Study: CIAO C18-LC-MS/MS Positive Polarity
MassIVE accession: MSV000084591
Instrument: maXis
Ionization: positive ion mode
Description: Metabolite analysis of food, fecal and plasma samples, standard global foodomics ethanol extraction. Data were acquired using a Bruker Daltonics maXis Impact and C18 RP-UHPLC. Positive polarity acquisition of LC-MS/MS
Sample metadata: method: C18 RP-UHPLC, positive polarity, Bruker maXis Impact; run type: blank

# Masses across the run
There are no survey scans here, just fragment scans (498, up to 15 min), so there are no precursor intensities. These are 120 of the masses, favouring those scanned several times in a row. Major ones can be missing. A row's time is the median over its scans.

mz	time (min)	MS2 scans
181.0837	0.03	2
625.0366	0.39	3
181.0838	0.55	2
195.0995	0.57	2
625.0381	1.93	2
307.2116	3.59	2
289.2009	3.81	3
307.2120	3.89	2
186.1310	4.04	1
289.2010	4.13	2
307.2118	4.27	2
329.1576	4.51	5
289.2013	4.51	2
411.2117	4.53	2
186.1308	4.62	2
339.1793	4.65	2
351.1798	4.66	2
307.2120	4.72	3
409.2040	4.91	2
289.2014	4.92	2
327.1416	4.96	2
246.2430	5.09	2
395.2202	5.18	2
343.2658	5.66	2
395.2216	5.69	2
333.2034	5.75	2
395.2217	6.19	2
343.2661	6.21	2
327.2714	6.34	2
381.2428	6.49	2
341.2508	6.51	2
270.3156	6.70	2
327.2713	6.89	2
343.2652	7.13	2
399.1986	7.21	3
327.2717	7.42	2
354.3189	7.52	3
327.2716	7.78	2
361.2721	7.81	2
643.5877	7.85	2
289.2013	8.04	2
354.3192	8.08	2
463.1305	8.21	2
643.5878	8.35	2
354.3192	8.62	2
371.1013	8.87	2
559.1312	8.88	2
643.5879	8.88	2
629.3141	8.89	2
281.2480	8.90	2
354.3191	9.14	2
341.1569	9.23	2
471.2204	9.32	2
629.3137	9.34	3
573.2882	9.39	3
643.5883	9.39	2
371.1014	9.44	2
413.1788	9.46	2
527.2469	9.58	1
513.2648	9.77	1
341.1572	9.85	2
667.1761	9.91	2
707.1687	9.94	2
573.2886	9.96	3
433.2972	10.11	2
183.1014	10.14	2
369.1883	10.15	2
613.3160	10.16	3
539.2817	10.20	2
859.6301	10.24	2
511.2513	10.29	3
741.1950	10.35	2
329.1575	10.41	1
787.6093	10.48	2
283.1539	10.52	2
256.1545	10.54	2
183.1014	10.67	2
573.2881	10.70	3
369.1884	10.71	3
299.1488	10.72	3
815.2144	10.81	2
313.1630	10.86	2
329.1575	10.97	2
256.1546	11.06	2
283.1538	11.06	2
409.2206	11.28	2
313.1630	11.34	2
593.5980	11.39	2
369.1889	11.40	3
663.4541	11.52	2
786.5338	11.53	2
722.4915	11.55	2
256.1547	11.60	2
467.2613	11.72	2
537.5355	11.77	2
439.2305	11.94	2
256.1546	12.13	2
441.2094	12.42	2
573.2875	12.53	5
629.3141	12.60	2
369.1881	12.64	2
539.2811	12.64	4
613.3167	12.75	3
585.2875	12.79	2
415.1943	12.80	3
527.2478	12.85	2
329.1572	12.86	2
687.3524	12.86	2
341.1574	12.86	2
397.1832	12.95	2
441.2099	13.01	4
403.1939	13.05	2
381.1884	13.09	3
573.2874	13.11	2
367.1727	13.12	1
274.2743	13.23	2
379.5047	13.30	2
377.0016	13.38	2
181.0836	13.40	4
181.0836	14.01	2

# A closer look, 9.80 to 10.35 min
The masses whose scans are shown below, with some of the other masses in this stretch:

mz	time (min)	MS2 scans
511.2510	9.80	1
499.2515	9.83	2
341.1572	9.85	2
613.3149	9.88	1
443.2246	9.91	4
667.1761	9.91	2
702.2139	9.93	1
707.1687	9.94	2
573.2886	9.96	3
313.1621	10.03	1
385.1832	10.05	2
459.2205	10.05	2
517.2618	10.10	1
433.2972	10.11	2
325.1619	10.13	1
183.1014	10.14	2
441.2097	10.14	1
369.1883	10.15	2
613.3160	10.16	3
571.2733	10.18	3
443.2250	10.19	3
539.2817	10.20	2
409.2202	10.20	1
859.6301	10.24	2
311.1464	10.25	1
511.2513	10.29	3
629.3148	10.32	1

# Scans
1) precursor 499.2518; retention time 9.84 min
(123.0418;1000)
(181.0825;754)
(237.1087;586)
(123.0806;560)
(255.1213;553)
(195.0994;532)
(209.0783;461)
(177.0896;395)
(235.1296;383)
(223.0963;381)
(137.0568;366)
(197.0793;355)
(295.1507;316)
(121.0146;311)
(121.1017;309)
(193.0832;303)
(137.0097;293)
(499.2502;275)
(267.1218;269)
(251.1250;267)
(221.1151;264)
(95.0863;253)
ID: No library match. No formula scored well. Fragments with one fitting formula: 95.0863 C7H11+.

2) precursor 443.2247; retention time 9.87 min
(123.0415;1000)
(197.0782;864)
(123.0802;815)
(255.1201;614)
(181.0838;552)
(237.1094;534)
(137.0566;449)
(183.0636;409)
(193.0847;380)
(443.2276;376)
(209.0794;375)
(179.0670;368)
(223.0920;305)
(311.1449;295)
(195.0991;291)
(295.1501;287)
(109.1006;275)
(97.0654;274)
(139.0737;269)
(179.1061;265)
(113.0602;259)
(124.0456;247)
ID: Ion C20H36NaO9+, likely [M+Na]+ of C20H36O9; structure open.
Fragment ions:
  97.0654: C6H9O+
  109.1006: C8H13+
  113.0602: C6H9O2+
  139.0737: C6H12NaO2+
  179.1061: C11H15O2+
  295.1501: C14H24NaO5+ (C6H12O4 lost)
  311.1449: C14H24NaO6+ (C6H12O3 lost)
  443.2276: C20H36NaO9+ precursor

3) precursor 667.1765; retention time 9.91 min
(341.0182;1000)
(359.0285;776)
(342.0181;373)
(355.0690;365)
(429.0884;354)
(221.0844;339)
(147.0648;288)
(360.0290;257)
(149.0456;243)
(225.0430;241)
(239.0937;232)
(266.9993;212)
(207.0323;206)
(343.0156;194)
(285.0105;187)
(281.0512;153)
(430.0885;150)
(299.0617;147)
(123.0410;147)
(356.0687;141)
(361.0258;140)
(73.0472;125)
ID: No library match. No formula scored well.

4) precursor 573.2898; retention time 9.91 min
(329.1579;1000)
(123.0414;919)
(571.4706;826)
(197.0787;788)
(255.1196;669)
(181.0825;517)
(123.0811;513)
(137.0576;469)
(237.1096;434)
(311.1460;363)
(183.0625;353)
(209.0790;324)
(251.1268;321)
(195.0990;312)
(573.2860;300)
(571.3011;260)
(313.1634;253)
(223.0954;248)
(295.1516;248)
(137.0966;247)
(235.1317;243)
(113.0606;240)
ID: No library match. No formula scored well. Fragments with one fitting formula: 113.0606 C6H9O2+.

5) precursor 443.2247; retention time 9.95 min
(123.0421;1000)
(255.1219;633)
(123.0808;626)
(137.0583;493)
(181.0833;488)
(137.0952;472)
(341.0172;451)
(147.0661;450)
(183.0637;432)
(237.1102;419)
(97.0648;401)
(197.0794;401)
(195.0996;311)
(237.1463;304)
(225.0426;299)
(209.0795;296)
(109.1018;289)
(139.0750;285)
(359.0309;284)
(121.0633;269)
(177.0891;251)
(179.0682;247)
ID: Ion formula probably C20H36NaO9+.
Fragment ions:
  97.0648: C6H9O+
  109.1018: C8H13+
  139.0750: C8H11O2+
  147.0661: C6H11O4+
  237.1463: C12H22NaO3+

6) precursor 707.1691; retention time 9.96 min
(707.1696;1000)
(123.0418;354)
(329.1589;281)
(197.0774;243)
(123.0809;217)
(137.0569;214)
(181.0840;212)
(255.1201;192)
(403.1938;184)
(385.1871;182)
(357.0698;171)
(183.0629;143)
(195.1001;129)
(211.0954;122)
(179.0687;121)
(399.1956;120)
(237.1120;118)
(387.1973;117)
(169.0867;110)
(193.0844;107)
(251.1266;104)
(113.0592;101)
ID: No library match. No formula scored well.

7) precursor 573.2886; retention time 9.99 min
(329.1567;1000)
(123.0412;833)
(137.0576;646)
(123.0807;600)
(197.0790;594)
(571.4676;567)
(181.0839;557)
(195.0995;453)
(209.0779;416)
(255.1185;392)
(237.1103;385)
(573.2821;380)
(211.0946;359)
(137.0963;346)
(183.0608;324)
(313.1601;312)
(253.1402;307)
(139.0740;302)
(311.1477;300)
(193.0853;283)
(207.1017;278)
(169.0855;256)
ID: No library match. No formula scored well.

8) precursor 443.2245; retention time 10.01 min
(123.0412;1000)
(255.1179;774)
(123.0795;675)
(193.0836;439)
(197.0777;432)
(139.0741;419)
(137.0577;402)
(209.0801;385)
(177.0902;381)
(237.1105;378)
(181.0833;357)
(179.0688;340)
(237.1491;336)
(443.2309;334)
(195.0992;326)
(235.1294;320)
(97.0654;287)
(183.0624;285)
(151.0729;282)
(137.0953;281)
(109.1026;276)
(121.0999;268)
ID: Ion C20H36NaO9+, likely [M+Na]+ of C20H36O9; structure open.
Fragment ions:
  97.0654: C6H9O+
  139.0741: C8H11O2+
  151.0729: C7H12NaO2+
  237.1491: C14H21O3+

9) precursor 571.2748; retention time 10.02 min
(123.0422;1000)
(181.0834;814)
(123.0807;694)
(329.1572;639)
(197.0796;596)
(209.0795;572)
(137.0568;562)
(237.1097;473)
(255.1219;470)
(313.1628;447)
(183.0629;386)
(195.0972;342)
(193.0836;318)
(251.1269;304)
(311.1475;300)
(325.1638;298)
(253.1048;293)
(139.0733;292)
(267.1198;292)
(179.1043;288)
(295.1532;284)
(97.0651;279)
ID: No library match. No formula scored well.

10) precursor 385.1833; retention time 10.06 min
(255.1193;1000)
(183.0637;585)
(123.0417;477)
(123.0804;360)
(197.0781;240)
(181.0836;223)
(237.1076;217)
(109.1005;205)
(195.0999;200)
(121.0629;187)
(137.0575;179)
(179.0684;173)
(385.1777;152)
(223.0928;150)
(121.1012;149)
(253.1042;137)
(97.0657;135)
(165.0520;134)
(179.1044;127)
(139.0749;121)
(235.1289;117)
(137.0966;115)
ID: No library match. Ranked ion formulas (unconfirmed): C17H30NaO8+ 0.10. Fragments with one fitting formula: 109.1005 C8H13+, 97.0657 C6H9O+.

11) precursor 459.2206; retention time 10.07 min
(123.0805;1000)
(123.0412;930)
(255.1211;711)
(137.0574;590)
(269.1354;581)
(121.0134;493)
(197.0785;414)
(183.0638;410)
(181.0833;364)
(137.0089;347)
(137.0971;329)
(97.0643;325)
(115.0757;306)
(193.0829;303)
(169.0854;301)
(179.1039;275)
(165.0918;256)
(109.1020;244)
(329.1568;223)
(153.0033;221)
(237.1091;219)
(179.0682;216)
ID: Ion formula probably C20H36NaO10+. This ion alone may not settle the call.
Fragment ions:
  97.0643: C6H9O+
  109.1020: C8H13+
  115.0757: C6H11O2+
  121.0134: C3H5O5+
  137.0089: C3H5O6+
  165.0918: C10H13O2+
  169.0854: C9H13O3+
  179.1039: C9H16NaO2+
  269.1354: C12H22NaO5+ (C8H14O5 lost)

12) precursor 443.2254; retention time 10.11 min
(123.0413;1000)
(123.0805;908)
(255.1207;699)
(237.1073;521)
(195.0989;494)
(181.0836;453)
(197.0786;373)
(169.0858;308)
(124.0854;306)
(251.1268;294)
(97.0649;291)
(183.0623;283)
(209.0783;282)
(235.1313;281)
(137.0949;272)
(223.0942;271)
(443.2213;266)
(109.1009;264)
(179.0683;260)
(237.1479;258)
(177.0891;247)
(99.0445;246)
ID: Ion formula probably C20H36NaO9+. A better scan would help confirm this.
Fragment ions:
  97.0649: C6H9O+
  99.0445: C5H7O2+
  109.1009: C8H13+
  169.0858: C9H13O3+
  237.1479: C14H21O3+
  251.1268: C12H20NaO4+ (C8H16O5 lost)
  443.2213: C20H36NaO9+ precursor

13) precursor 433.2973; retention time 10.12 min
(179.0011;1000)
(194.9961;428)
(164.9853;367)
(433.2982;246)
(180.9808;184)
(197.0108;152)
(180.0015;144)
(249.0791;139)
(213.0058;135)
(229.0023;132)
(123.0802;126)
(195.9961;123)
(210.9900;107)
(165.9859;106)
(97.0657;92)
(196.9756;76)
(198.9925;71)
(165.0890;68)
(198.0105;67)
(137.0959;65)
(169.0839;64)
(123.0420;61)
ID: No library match. No formula scored well. Fragments with one fitting formula: 97.0657 C6H9O+.

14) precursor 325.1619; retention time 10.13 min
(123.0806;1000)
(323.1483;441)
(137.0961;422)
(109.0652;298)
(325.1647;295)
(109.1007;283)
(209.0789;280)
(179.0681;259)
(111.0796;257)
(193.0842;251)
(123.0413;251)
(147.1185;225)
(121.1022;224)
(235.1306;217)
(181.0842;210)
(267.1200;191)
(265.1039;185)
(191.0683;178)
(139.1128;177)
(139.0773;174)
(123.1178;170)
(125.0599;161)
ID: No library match. Ranked ion formulas (unconfirmed): C15H24F3O4+ 0.10. Fragments with one fitting formula: 123.1178 C9H15+, 109.1007 C8H13+, 109.0652 C7H9O+.

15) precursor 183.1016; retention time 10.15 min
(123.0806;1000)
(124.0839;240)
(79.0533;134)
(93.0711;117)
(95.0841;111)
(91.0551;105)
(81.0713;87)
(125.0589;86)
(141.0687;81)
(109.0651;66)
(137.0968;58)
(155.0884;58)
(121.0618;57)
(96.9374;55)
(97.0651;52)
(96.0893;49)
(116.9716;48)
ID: Ion formula probably C10H15O3+. The call may need more than this one scan.
Fragment ions:
  79.0533: C6H7+ (C4H8O3 lost)
  91.0551: C7H7+ (C3H8O3 lost)
  97.0651: C6H9O+ (C4H6O2 lost)
  109.0651: C7H9O+ (C3H6O2 lost)
  125.0589: C7H9O2+ (C3H6O lost)

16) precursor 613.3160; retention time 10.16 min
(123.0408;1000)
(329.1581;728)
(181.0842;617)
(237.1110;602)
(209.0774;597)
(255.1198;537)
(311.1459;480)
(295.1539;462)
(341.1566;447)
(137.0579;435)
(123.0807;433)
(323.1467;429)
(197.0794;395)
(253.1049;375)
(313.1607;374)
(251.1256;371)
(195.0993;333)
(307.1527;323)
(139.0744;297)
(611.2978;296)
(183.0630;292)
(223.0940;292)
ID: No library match. No formula scored well.

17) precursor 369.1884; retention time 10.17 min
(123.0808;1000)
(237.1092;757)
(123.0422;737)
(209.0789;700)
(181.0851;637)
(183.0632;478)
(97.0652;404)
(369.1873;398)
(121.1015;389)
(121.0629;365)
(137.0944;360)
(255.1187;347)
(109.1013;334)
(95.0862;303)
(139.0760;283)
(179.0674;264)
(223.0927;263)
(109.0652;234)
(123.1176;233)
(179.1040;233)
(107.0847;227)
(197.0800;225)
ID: Ion C17H30NaO7+, likely [M+Na]+ of C17H30O7; structure open.
Fragment ions:
  95.0862: C7H11+
  97.0652: C6H9O+
  107.0847: C8H11+
  109.0652: C7H9O+
  109.1013: C8H13+
  123.1176: C9H15+
  139.0760: C8H11O2+
  179.1040: C9H16NaO2+ (C8H14O5 lost)
  369.1873: C17H30NaO7+ precursor

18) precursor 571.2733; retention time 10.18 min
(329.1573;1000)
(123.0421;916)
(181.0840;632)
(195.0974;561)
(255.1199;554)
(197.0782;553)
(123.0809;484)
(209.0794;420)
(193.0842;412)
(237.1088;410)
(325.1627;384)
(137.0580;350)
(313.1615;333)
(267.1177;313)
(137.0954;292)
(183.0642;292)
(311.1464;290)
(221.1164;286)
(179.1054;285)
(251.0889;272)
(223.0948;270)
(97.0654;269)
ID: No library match. No formula scored well. Fragments with one fitting formula: 97.0654 C6H9O+.

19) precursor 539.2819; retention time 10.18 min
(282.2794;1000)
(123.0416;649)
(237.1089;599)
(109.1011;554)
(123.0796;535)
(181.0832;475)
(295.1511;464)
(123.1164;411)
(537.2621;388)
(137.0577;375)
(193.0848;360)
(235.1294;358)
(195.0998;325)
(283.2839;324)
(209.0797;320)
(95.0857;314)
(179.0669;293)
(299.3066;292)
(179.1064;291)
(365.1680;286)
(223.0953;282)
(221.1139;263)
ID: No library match. No formula scored well. Fragments with one fitting formula: 123.1164 C9H15+, 109.1011 C8H13+, 95.0857 C7H11+.

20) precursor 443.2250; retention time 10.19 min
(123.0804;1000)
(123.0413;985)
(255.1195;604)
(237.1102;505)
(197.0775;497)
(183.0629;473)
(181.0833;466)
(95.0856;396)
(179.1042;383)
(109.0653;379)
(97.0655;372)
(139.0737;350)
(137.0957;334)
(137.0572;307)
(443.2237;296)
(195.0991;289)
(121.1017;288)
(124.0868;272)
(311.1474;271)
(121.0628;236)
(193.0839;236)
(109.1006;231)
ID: Ion formula probably C20H36NaO9+. A better scan would help confirm this.
Fragment ions:
  95.0856: C7H11+
  97.0655: C6H9O+
  109.0653: C7H9O+
  109.1006: C8H13+
  139.0737: C6H12NaO2+
  179.1042: C9H16NaO2+
  311.1474: C14H24NaO6+ (C6H12O3 lost)
  443.2237: C20H36NaO9+ precursor

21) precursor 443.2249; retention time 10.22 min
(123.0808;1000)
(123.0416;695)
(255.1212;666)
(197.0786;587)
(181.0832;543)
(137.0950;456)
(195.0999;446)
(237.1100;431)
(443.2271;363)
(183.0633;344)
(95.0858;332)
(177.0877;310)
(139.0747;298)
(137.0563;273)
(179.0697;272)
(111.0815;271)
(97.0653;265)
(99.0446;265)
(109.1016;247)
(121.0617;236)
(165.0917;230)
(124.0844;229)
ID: Ion formula probably C20H36NaO9+. A better scan would help confirm this.
Fragment ions:
  95.0858: C7H11+
  97.0653: C6H9O+
  99.0446: C5H7O2+
  109.1016: C8H13+
  111.0815: C7H11O+
  139.0747: C8H11O2+
  165.0917: C10H13O2+
  443.2271: C20H36NaO9+ precursor

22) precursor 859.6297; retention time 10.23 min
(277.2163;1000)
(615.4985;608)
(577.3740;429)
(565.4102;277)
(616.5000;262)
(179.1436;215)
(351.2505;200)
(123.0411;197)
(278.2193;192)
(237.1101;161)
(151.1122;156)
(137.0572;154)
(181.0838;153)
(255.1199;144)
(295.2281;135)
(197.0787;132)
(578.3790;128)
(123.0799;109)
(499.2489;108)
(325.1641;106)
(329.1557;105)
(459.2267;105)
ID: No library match. No formula scored well. Fragments with one fitting formula: 151.1122 C10H15O+.

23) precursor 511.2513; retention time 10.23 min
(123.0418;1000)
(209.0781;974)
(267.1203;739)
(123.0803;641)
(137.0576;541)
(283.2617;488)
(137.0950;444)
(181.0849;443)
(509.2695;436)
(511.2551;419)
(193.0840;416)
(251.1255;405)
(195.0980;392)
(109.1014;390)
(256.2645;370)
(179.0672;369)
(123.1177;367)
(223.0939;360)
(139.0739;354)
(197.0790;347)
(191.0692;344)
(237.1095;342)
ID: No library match. No formula scored well. Fragments with one fitting formula: 123.1177 C9H15+, 109.1014 C8H13+.

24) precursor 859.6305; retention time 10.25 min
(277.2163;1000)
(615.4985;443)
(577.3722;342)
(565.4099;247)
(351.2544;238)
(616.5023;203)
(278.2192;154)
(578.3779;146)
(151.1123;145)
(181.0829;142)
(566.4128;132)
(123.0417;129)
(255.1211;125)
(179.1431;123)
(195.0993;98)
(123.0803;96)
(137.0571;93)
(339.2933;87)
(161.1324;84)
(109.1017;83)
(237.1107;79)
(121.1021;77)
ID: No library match. No formula scored well. Fragments with one fitting formula: 161.1324 C12H17+, 151.1123 C10H15O+, 109.1017 C8H13+.

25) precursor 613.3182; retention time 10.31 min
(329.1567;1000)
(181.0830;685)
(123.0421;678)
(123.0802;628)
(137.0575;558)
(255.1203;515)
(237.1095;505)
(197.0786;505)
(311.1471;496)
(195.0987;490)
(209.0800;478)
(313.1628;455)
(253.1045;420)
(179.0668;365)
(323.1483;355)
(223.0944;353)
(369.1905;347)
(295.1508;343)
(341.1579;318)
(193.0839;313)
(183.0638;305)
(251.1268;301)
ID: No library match. No formula scored well.

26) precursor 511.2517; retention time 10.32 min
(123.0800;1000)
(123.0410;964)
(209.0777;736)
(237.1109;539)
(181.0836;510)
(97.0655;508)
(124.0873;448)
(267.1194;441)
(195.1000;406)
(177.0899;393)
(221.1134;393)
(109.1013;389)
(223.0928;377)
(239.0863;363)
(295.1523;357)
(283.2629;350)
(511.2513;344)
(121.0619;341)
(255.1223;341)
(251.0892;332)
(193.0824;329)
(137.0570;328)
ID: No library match. Ranked ion formulas (unconfirmed): C24H40NaO10+ 0.16. Fragments with one fitting formula: 109.1013 C8H13+, 97.0655 C6H9O+.

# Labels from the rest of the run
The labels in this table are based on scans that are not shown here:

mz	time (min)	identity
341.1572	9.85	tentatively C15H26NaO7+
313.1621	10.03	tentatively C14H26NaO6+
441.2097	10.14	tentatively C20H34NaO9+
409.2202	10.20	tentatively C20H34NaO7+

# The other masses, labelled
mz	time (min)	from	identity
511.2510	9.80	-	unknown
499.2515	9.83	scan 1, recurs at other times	unknown (perhaps background, or a peak's tail)
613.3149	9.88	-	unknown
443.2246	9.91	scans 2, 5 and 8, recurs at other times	probably C20H36O9 [M+Na]+ (perhaps background, or a peak's tail)
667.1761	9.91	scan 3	unknown
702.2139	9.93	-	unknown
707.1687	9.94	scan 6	unknown
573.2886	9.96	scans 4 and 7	unknown
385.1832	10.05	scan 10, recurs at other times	unknown (perhaps background, or a peak's tail)
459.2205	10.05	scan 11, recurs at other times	tentatively C20H36NaO10+ (perhaps background, or a peak's tail)
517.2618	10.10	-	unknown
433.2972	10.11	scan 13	unknown
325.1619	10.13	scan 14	unknown
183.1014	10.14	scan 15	tentatively C10H15O3+
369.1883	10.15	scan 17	probably C17H30O7 [M+Na]+
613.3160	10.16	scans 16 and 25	unknown
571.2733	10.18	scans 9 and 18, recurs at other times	unknown (perhaps background, or a peak's tail)
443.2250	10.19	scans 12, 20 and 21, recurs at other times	tentatively C20H36NaO9+ (perhaps background, or a peak's tail)
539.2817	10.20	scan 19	unknown
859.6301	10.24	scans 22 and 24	unknown
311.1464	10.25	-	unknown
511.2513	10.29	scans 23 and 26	unknown
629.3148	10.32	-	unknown